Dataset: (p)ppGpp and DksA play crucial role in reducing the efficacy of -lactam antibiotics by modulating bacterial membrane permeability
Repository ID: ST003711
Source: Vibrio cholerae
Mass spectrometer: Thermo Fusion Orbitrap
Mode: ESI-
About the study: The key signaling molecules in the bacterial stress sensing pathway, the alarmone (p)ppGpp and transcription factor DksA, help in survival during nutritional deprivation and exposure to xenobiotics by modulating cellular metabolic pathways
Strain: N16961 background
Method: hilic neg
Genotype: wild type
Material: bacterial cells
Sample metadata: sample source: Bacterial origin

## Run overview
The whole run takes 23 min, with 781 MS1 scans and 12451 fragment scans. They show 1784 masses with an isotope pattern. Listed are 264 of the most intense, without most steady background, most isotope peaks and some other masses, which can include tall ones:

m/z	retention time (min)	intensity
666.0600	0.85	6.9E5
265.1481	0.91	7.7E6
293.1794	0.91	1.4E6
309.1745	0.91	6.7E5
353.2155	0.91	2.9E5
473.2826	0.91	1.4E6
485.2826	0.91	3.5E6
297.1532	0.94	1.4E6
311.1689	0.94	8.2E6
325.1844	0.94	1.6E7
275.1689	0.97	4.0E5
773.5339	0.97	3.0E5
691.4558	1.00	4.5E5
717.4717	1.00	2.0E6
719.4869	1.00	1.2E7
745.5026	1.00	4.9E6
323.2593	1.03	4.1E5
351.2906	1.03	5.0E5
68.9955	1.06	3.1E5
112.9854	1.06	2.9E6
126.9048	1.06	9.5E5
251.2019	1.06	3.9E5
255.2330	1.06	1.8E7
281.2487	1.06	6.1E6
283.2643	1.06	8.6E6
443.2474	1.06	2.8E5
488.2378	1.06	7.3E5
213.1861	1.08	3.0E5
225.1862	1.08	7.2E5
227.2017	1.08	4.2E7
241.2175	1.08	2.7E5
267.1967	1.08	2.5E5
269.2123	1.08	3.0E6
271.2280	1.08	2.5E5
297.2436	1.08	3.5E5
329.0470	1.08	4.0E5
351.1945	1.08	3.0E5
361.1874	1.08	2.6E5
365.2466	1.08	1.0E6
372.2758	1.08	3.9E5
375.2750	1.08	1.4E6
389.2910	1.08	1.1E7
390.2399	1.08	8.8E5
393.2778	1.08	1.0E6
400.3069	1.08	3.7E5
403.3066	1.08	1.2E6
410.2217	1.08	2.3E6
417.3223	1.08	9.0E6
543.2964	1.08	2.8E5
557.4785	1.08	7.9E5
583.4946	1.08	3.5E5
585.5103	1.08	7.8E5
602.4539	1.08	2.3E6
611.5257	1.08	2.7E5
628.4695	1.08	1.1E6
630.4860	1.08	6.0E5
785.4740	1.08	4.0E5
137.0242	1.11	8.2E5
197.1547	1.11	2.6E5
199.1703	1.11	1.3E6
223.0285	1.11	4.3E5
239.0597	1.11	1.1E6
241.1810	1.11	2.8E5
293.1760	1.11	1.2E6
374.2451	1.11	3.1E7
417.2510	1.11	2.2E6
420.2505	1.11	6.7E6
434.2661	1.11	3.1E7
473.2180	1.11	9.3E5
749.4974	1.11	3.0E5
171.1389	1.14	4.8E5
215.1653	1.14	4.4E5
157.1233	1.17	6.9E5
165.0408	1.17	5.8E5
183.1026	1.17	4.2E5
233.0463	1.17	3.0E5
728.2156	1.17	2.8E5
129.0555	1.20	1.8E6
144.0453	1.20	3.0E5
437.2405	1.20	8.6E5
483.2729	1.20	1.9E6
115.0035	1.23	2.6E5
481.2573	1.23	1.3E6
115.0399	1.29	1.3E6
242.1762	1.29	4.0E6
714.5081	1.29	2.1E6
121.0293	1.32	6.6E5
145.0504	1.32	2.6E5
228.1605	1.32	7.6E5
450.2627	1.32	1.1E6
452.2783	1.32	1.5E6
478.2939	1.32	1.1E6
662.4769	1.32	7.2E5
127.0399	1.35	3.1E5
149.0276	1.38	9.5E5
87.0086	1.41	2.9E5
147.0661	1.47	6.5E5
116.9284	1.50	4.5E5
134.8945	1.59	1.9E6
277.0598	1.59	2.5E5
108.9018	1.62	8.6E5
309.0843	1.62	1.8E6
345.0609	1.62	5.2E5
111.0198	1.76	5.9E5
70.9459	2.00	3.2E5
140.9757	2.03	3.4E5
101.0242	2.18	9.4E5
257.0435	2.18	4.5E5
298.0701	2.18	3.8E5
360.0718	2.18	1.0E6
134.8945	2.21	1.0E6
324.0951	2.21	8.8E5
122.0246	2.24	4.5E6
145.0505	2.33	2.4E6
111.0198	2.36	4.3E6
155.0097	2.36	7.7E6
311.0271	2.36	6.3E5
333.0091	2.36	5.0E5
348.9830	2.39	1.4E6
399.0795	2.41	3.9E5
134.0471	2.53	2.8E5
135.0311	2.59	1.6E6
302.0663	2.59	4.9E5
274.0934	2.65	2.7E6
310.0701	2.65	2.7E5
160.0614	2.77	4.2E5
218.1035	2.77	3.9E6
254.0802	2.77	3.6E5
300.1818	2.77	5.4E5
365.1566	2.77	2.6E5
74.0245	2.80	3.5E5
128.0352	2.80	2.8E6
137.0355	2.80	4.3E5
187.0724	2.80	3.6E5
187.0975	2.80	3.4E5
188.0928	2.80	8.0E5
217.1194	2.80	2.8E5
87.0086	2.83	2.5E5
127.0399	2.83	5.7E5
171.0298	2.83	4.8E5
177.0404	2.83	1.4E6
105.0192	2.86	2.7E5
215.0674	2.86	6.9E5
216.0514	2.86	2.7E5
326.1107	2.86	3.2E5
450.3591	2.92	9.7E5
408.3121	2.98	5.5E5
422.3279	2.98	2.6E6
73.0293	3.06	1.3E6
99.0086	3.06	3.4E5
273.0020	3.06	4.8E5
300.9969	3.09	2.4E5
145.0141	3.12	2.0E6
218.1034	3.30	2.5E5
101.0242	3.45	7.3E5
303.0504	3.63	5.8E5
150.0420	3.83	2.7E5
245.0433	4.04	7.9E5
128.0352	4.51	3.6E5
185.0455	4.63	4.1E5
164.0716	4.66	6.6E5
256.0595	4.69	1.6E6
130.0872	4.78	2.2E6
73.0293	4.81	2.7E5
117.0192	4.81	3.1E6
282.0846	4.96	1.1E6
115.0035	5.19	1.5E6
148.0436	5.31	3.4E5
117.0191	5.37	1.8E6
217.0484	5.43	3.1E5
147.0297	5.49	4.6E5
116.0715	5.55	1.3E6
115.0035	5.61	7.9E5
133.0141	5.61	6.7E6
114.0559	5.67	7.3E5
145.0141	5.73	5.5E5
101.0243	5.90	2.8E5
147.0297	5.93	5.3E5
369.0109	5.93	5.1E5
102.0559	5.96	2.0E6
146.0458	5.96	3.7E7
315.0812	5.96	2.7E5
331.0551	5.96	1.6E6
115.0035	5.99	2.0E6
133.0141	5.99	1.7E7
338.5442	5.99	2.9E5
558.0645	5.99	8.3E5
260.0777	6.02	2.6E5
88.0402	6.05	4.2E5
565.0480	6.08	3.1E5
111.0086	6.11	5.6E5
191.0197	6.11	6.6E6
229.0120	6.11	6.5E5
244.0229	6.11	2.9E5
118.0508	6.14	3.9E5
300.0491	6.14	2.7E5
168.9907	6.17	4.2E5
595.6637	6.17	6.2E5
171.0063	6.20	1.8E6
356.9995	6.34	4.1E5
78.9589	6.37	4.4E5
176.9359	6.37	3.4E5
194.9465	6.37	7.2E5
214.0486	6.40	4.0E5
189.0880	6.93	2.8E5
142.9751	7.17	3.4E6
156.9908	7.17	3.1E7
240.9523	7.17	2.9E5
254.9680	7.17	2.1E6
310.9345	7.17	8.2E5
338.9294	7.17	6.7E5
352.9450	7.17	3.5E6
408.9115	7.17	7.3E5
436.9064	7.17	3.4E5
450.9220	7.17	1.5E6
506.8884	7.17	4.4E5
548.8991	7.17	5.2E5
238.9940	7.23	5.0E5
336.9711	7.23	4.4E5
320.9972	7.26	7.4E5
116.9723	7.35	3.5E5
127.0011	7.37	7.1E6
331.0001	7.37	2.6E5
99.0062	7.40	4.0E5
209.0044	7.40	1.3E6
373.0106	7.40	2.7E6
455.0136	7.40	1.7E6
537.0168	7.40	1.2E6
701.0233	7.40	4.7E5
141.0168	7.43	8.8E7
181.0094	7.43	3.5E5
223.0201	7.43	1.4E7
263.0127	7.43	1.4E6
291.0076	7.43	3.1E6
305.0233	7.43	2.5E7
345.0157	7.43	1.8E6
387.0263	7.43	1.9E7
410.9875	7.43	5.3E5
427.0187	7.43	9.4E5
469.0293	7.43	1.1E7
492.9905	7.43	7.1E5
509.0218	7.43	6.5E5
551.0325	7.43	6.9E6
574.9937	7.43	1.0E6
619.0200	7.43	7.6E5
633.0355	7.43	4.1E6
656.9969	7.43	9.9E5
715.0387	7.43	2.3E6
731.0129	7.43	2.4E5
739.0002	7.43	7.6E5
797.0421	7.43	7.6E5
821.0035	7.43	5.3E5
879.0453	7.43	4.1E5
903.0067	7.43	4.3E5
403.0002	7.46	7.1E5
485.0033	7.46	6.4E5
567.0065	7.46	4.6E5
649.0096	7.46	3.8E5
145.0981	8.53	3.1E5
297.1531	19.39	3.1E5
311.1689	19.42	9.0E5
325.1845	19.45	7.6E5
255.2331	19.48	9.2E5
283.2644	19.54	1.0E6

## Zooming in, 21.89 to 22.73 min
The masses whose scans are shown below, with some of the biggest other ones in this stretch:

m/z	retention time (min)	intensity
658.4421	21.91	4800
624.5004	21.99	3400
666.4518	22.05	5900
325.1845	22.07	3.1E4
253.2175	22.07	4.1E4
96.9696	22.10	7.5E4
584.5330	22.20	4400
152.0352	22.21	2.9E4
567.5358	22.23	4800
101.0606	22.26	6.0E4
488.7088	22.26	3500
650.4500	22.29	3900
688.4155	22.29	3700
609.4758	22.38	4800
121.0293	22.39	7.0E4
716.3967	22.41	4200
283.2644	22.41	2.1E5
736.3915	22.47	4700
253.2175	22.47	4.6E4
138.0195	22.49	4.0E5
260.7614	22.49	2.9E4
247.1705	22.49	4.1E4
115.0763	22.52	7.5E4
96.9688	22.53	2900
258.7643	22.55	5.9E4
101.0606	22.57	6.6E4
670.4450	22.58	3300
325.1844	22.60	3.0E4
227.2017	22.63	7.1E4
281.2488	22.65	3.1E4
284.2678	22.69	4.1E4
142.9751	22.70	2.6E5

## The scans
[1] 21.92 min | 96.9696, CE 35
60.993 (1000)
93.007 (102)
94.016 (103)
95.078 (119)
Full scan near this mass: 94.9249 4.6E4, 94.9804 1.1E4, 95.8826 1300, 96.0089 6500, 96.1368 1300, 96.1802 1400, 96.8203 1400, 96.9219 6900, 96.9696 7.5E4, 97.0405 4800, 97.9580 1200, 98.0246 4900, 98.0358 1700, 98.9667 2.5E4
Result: Best ion formula, uncertain: CH2ClO3-. A better scan would help confirm this. Estimated probability 0.77.
Structure candidates, most likely first:
- Carbonic acid, O=C(O)O as [M+Cl]-: 20%
- chloromethanetriol, OC(O)(O)Cl as [M-H]-: 6%
- something else: 74%
Assigned peaks:
- 60.993 CHO3- (HCl lost)

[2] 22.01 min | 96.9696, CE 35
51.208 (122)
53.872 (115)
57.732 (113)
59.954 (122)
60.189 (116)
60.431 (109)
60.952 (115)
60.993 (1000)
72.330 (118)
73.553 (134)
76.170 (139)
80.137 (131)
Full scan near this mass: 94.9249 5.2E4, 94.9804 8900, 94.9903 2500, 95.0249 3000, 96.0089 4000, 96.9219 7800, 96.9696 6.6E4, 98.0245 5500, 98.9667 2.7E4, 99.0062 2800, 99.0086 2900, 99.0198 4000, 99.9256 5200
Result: Best ion formula, uncertain: CH2ClO3-. A better scan would help confirm this. Some main peaks are unassigned, so the spectrum may be mixed.

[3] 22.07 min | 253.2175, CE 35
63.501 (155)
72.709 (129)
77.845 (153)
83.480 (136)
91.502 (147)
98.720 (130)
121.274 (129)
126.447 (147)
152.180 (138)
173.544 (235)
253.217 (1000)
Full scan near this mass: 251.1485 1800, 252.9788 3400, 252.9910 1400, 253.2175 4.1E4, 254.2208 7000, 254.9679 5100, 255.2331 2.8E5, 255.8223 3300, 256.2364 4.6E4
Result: Best ion formula, uncertain: C16H29O2-. A better scan would help confirm this. Some main peaks are unassigned, so the spectrum may be mixed.

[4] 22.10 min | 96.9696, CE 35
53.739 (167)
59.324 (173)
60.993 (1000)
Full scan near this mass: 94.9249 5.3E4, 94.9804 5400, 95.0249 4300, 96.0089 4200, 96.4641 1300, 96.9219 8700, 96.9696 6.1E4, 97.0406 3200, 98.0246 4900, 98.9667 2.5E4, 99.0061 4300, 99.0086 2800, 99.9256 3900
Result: Best ion formula, uncertain: CH2ClO3-. A better scan would help confirm this. Estimated probability 0.88.
Structure candidates, most likely first:
- Carbonic acid, O=C(O)O as [M+Cl]-: 20%
- chloromethanetriol, OC(O)(O)Cl as [M-H]-: 9%
- something else: 71%
Assigned peaks:
- 60.993 CHO3- (HCl lost)

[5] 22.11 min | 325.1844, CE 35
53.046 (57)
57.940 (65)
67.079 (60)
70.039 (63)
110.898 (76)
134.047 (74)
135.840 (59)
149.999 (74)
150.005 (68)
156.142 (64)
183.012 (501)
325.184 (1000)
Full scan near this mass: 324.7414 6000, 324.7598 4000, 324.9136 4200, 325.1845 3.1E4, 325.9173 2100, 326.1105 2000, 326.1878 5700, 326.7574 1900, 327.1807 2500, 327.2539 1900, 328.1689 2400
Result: Best ion formula, uncertain: C18H29O3S-. A better scan would help confirm this.

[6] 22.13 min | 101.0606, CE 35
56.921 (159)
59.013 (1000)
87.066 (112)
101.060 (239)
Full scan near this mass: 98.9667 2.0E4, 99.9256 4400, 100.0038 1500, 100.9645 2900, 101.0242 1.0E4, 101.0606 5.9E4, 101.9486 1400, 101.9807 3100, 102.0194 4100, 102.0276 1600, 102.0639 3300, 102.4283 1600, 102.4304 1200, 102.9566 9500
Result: Best ion formula, uncertain: C5H9O2-. Estimated probability 0.68.
Assigned peaks:
- 59.013 C2H3O2- (C3H6 lost)
- 101.060 C5H9O2- precursor

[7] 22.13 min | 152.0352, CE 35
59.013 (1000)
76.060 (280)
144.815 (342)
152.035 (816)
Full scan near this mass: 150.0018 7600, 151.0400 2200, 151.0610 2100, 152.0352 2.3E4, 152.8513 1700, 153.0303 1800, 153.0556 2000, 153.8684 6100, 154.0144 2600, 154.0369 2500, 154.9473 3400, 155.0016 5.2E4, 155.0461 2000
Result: C7H6NO3-; most likely C7H7NO3 as [M-H]-. No structure assigned. Estimated probability 0.76.
Assigned peaks:
- 59.013 C2H3O2- (C5H3NO lost)
- 152.035 C7H6NO3- precursor

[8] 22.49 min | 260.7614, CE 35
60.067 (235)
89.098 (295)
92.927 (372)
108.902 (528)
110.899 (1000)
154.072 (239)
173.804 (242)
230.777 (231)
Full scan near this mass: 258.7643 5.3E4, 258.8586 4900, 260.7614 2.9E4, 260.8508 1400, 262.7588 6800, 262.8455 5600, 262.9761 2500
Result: Likely inorganic or metal-containing ion. A better scan would help confirm this. Estimated probability 0.78.

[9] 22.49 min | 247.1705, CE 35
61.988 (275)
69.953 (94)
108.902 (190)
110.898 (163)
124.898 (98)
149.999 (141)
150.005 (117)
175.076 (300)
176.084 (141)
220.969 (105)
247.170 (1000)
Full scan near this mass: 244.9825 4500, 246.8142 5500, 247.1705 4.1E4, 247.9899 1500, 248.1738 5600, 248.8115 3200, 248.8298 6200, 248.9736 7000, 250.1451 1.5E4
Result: Best ion formula, uncertain: C16H23O2-.

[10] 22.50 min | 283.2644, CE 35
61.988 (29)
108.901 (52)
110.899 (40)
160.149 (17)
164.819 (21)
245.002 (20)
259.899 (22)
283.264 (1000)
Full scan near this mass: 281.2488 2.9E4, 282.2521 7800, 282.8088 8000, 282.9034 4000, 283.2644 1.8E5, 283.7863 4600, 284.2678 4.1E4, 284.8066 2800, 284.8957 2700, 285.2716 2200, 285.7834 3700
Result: Best ion formula, uncertain: C18H35O2-.

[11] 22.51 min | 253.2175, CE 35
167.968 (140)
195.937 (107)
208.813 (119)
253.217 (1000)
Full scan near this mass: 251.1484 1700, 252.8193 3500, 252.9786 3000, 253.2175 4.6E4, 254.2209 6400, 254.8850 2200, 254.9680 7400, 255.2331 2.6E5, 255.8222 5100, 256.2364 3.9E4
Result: Best ion formula, uncertain: C16H29O2-.

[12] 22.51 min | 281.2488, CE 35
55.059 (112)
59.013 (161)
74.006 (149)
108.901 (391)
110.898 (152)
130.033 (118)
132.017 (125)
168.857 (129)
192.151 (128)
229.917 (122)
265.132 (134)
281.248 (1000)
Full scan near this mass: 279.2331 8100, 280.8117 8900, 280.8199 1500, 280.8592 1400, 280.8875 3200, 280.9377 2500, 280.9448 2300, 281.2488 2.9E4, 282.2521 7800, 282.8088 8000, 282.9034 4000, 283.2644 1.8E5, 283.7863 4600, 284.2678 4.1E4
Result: Best ion formula, uncertain: C18H33O2-. A better scan would help confirm this. Some main peaks are unassigned, so the spectrum may be mixed.

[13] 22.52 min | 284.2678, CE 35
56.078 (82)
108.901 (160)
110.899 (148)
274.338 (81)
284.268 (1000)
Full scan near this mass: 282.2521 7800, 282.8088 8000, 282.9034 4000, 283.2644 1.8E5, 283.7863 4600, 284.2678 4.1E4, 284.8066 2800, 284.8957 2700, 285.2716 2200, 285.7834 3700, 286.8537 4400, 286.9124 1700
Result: Best ion formula, uncertain: C18H35O2-. What was isolated is the M+1 isotope of that ion.

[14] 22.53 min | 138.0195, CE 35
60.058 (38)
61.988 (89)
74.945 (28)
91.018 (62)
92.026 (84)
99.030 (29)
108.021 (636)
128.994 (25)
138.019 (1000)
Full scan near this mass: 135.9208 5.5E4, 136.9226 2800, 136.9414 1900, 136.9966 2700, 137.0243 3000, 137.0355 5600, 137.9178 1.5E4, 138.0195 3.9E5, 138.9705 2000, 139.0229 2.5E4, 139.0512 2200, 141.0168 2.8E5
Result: Composition C6H4NO3-; not identified further.

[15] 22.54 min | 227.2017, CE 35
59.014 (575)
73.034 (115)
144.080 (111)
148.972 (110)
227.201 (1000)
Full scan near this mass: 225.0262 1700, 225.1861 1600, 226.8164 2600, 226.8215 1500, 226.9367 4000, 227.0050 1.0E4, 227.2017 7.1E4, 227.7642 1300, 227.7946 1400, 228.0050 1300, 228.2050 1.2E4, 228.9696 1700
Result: C14H27O2-; most likely C14H28O2 as [M-H]-. No structure assigned. Estimated probability 0.80.
Structure candidates for C14H28O2 [M-H]-, most likely first:
- Dodecyl acetate, CCCCCCCCCCCCOC(C)=O: 25%
- dodecan-6-yl acetate, CCCCCCC(CCCCC)OC(C)=O: 3%
- something else: 72%
Assigned peaks:
- 59.014 C2H3O2-
- 227.201 C14H27O2- precursor

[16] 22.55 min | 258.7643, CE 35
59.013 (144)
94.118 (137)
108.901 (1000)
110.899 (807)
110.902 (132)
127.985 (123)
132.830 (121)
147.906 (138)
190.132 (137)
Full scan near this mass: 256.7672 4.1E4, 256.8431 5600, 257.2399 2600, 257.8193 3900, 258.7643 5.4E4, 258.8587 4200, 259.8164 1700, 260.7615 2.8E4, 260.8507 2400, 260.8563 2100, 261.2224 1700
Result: Likely inorganic or metal-containing ion. A better scan would help confirm this. Estimated probability 0.78.

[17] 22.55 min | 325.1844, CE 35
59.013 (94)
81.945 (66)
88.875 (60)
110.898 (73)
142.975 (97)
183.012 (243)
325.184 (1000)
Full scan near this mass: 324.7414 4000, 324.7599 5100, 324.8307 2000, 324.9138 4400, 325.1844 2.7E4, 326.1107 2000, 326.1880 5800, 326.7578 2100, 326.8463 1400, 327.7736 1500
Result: C18H29O3S-; most likely C18H30O3S as [M-H]-. No structure assigned. A better scan would help confirm this. Estimated probability 0.77.
Structure candidates for C18H30O3S [M-H]-, most likely first:
- 4-dodecan-3-ylbenzenesulfonic acid, CCCCCCCCCC(CC)c1ccc(S(=O)(=O)O)cc1: 10%
- 4-dodecan-2-ylbenzenesulfonic acid, CCCCCCCCCCC(C)c1ccc(S(=O)(=O)O)cc1: 6%
- Dodecylbenzenesulfonic acid, CCCCCCCCCCCCc1ccc(S(=O)(=O)O)cc1: 5%
- 4-dodecan-4-ylbenzenesulfonic acid, CCCCCCCCC(CCC)c1ccc(S(=O)(=O)O)cc1: 3%
- 4-dodecan-5-ylbenzenesulfonic acid, CCCCCCCC(CCCC)c1ccc(S(=O)(=O)O)cc1: 3%
- something else: 73%
Assigned peaks:
- 59.013 C2H3O2-
- 183.012 C8H7O3S-
- 325.184 C18H29O3S- precursor

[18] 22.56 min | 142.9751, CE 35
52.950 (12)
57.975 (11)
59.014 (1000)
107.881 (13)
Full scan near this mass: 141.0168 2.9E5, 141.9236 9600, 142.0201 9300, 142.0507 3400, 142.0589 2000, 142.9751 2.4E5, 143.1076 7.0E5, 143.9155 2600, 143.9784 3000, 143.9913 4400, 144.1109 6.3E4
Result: Best ion formula, uncertain: C2H4ClO5-. Another ion of the same compound would help confirm this. Estimated probability 0.64. The spectrum may be mixed.

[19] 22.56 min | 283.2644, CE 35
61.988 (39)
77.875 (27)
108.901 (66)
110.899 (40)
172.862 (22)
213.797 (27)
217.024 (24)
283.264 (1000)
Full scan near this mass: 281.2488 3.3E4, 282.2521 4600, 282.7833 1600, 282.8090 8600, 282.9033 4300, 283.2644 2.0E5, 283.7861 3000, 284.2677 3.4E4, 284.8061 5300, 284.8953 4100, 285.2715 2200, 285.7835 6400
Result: Best ion formula, uncertain: C18H35O2-.

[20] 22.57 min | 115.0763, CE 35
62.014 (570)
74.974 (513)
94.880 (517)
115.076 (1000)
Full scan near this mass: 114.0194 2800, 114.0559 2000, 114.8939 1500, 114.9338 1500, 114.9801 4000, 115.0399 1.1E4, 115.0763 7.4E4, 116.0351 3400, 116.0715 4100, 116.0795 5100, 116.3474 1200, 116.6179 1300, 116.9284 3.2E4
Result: Best ion formula, uncertain: C6H11O2-. A better scan would help confirm this. Some main peaks are unassigned, so the spectrum may be mixed.

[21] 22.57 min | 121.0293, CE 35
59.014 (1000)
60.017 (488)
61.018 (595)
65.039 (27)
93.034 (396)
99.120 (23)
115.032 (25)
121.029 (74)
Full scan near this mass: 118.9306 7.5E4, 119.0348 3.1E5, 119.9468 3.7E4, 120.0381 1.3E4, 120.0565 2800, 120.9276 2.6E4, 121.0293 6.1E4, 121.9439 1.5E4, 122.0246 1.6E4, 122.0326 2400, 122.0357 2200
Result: C7H5O2-; most likely C7H6O2 as [M-H]-. No structure assigned.

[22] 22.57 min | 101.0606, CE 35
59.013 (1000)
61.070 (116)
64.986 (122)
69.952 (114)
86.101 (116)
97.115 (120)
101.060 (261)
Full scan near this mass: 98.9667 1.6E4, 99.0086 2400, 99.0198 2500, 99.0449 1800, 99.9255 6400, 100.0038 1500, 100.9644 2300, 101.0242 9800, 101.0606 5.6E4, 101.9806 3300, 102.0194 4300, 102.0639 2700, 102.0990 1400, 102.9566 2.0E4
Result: Composition C5H9O2-; not identified further. A better scan would help confirm this. Estimated probability 0.98.
Assigned peaks:
- 59.013 C2H3O2- (C3H6 lost)
- 101.060 C5H9O2- precursor

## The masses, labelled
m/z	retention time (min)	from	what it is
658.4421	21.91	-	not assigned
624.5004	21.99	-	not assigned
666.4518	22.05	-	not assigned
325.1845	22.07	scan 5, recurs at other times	tentatively C18H29O3S- (perhaps background, or a peak's tail)
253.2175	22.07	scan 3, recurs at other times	tentatively C16H29O2- (the spectrum may be mixed) (perhaps background, or a peak's tail)
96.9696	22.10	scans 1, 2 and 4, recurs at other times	tentatively CH2ClO3- (perhaps background, or a peak's tail)
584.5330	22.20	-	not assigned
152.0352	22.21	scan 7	probably C7H7NO3 [M-H]-
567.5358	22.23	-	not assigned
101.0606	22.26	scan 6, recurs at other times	tentatively C5H9O2- (perhaps background, or a peak's tail)
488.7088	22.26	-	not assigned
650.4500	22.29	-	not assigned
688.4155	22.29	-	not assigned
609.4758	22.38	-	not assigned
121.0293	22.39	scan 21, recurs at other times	probably C7H6O2 [M-H]- (perhaps background, or a peak's tail)
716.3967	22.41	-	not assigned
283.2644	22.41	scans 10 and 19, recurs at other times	tentatively C18H35O2- (perhaps background, or a peak's tail)
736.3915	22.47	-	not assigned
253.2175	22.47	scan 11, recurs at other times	tentatively C16H29O2- (perhaps background, or a peak's tail)
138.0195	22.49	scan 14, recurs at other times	probably C6H4NO3- (perhaps background, or a peak's tail)
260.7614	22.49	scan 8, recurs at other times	probably an inorganic or metal-containing ion (perhaps background, or a peak's tail)
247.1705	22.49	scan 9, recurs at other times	tentatively C16H23O2- (perhaps background, or a peak's tail)
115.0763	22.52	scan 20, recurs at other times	tentatively C6H11O2- (the spectrum may be mixed) (perhaps background, or a peak's tail)
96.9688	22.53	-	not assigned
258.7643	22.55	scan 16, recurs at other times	probably an inorganic or metal-containing ion (perhaps background, or a peak's tail)
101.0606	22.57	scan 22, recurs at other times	probably C5H9O2- (perhaps background, or a peak's tail)
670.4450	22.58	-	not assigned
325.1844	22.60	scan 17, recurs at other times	probably C18H30O3S [M-H]- (perhaps background, or a peak's tail)
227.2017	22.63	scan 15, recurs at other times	probably C14H28O2 [M-H]- (perhaps background, or a peak's tail)
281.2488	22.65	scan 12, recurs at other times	tentatively C18H33O2- (the spectrum may be mixed) (perhaps background, or a peak's tail)
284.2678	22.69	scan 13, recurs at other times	perhaps an isotope peak of C18H35O2- (perhaps background, or a peak's tail)
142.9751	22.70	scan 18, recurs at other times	tentatively C2H4ClO5- (the spectrum may be mixed) (perhaps background, or a peak's tail)